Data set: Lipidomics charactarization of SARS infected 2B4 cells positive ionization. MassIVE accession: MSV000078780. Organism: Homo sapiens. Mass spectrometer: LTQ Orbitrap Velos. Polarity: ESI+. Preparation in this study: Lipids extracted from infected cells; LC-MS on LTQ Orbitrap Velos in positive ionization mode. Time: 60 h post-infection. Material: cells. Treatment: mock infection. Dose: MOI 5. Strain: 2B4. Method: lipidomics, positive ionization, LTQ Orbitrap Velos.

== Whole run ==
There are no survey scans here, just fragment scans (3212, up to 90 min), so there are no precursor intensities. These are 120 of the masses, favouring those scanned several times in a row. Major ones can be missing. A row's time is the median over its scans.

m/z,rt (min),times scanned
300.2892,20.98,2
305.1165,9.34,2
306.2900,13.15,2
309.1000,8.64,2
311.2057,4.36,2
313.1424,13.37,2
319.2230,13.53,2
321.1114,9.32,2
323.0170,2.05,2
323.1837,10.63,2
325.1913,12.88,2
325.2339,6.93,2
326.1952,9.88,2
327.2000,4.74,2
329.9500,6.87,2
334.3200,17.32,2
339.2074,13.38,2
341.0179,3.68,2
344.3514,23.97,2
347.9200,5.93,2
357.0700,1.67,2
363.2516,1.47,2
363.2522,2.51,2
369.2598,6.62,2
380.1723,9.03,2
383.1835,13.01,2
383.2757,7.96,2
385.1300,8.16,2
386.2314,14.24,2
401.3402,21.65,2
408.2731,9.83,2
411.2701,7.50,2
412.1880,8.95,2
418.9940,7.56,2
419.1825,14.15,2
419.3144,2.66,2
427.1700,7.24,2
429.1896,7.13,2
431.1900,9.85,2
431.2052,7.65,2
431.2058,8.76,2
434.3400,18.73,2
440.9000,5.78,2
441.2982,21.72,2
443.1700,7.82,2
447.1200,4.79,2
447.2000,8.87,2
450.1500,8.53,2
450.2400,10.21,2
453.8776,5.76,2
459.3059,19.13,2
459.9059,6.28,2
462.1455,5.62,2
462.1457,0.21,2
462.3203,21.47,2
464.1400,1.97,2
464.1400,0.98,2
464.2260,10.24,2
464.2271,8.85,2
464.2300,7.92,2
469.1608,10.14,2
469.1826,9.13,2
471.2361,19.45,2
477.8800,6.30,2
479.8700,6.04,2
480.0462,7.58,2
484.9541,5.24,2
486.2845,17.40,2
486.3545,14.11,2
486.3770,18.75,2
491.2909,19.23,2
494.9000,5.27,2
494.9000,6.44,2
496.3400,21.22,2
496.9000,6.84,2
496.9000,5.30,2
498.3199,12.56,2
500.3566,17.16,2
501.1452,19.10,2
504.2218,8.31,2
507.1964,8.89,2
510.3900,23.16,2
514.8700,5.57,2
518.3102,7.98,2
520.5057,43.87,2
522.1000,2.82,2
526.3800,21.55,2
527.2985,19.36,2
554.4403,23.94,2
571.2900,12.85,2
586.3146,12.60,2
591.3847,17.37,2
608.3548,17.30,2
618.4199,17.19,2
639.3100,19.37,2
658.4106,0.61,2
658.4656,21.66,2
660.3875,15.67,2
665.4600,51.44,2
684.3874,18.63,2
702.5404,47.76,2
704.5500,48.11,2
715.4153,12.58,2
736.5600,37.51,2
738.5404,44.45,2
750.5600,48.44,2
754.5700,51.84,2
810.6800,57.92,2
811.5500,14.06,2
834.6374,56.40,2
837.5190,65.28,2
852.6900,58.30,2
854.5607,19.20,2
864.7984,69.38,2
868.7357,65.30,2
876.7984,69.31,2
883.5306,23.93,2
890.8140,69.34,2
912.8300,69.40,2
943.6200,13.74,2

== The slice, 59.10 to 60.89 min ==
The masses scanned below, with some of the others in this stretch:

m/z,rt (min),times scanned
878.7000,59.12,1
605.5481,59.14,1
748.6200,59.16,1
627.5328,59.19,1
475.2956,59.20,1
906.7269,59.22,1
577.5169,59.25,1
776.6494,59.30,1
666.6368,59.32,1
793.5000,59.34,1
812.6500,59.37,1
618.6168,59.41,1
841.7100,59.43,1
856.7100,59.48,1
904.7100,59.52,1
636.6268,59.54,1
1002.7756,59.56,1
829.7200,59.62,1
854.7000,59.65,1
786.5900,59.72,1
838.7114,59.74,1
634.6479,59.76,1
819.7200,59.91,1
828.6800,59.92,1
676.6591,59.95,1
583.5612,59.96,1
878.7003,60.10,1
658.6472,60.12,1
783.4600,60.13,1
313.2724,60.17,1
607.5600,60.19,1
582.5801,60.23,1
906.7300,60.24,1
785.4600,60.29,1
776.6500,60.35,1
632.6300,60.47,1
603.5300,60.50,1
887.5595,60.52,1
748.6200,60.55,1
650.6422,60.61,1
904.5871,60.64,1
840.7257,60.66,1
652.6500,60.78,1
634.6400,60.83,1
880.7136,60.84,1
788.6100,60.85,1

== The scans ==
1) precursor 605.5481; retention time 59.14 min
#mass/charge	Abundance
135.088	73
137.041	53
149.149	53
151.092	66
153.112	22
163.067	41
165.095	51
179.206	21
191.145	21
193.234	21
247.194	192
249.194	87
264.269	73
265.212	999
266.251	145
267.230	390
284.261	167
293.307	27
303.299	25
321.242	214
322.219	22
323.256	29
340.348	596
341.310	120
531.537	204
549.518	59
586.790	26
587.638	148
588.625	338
Tentative composition C39H73O4+. A better scan would help confirm this.

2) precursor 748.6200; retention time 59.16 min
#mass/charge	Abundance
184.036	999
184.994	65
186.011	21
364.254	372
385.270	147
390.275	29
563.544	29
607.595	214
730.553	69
Likely the lipid PE O-37:0 (C42H86NO7P, [M+H]+). Confidence 0.79.
Peaks: 184.036: C4H11NO5P+

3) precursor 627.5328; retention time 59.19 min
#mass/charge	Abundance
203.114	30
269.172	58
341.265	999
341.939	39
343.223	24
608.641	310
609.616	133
Tentative composition C39H72NaO4+. This ion alone may not settle the call. Confidence 0.90.

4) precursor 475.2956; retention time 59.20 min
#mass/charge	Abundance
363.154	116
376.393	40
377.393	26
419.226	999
Ion formula C28H44O4P+; adduct and structure open. A better scan would help confirm this. Some main peaks are unassigned, so the spectrum may be mixed.

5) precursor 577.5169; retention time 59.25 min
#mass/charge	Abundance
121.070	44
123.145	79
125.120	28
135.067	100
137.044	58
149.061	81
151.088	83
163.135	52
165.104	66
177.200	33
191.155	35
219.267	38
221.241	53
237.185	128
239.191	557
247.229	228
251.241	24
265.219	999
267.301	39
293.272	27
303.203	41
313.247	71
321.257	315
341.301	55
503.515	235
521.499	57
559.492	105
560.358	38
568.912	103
Tentative composition C37H69O4+. A better scan would help confirm this.

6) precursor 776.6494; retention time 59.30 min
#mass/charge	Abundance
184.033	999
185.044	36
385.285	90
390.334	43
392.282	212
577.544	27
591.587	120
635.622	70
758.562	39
Tentative composition C44H91NO7P+. A better scan would help confirm this. Some main peaks are unassigned, so the spectrum may be mixed.

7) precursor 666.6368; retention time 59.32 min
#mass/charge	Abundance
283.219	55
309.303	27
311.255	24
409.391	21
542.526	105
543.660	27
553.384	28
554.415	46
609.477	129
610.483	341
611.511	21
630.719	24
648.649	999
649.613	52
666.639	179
Tentative composition C42H84NO4+. A better scan would help confirm this. Some main peaks are unassigned, so the spectrum may be mixed.

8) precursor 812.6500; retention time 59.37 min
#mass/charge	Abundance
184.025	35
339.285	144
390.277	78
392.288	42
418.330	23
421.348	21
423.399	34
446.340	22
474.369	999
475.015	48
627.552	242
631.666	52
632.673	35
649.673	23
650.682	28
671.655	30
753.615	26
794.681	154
Tentatively the lipid PE 42:1 (C47H92NO8P, [M+H-H2O]+). Confidence 0.53.
Peaks: 339.285: C21H39O3+; 392.288: C20H43NO4P+; 474.369: C26H53NO4P+

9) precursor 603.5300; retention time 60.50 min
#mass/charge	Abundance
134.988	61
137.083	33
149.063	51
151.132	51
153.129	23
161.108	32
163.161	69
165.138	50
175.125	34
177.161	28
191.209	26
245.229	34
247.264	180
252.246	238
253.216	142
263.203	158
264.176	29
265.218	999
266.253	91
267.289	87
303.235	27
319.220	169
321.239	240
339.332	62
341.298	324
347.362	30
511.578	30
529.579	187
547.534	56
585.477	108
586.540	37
Tentative composition C39H71O4+. A better scan would help confirm this. Confidence 0.78.
Peaks: 253.216: C16H29O2+; 263.203: C17H27O2+; 265.218: C17H29O2+; 321.239: C20H33O3+

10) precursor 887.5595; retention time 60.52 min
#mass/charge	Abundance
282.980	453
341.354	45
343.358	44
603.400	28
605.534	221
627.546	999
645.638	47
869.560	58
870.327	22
Tentatively the lipid PI 38:4 (C47H83O13P, [M+H]+). A better scan would help confirm this. Confidence 0.64.
Peaks: 343.358: C22H47O2+; 869.560: C47H82O12P+ loss of H2O

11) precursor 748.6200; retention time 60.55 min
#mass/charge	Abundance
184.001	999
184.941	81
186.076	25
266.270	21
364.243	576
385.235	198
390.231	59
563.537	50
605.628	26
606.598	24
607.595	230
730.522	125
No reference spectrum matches. Tentative formulas, best first: C42H87NO7P+, score 0.50; C49H82NO4+, score 0.17.

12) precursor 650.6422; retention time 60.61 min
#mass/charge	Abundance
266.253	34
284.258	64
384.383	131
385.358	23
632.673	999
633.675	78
Tentative composition C42H84NO3+.

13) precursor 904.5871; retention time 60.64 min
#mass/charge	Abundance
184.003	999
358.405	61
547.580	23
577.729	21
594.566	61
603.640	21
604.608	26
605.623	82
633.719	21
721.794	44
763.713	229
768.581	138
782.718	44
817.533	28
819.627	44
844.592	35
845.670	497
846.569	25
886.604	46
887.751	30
Tentative composition C47H87NO13P+. Confidence 0.58.
Peaks: 605.623: C41H81O2+

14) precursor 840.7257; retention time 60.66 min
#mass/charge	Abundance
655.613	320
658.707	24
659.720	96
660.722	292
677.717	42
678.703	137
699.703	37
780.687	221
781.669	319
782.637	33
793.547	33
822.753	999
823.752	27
Tentative composition C50H98NO8+.

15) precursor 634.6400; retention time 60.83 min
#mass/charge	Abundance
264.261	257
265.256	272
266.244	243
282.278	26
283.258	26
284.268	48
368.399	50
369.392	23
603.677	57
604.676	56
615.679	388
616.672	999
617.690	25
Reads as inorganic or metal-containing ion. A better scan would help confirm this. Confidence 0.78.

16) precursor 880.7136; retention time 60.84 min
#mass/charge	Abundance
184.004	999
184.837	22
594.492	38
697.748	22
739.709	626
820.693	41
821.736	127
Tentative composition C52H99NO7P+.
Peaks: 820.693: C50H95NO5P+ loss of C2H4O2

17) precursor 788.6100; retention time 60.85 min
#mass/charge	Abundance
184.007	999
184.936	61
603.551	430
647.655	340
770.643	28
Tentative composition C44H87NO8P+. A better scan would help confirm this. Confidence 0.67.

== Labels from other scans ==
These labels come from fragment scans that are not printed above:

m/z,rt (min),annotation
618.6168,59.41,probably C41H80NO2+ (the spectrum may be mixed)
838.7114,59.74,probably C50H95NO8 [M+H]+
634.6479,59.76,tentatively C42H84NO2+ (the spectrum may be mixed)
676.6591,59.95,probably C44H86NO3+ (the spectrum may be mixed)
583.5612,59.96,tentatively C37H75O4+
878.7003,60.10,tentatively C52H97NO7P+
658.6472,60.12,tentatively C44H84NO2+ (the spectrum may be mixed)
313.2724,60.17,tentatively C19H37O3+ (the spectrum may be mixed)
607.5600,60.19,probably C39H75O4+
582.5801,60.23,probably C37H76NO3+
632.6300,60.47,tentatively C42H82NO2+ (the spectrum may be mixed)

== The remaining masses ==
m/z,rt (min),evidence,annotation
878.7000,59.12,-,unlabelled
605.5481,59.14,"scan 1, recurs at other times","tentatively C39H73O4+ (perhaps background, or a peak's tail)"
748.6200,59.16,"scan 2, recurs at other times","likely PE O-37:0, C42H86NO7P [M+H]+ (perhaps background, or a peak's tail)"
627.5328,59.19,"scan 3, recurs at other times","tentatively C39H72NaO4+ (perhaps background, or a peak's tail)"
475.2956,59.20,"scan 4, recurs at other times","probably C28H44O4P+ (the spectrum may be mixed) (perhaps background, or a peak's tail)"
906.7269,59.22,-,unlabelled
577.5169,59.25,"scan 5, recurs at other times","tentatively C37H69O4+ (perhaps background, or a peak's tail)"
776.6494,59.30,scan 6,tentatively C44H91NO7P+ (the spectrum may be mixed)
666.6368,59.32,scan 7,tentatively C42H84NO4+ (the spectrum may be mixed)
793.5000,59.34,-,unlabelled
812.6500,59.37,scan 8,"tentatively PE 42:1, C47H92NO8P [M+H-H2O]+"
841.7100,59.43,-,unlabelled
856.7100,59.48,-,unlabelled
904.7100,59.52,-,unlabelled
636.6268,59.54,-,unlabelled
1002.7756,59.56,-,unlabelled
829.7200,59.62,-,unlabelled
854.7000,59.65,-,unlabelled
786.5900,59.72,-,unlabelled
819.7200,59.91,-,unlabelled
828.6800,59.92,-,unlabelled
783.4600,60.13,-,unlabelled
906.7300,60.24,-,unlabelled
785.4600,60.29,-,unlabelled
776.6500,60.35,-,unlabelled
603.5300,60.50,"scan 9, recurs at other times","tentatively C39H71O4+ (perhaps background, or a peak's tail)"
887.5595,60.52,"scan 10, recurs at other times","tentatively PI 38:4, C47H83O13P [M+H]+ (perhaps background, or a peak's tail)"
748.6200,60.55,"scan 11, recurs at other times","unlabelled (perhaps background, or a peak's tail)"
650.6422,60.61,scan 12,tentatively C42H84NO3+
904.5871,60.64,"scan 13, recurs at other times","tentatively C47H87NO13P+ (perhaps background, or a peak's tail)"
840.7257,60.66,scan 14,tentatively C50H98NO8+
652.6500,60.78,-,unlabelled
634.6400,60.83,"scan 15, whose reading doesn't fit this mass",unlabelled
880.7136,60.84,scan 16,tentatively C52H99NO7P+
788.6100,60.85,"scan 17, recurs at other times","tentatively C44H87NO8P+ (perhaps background, or a peak's tail)"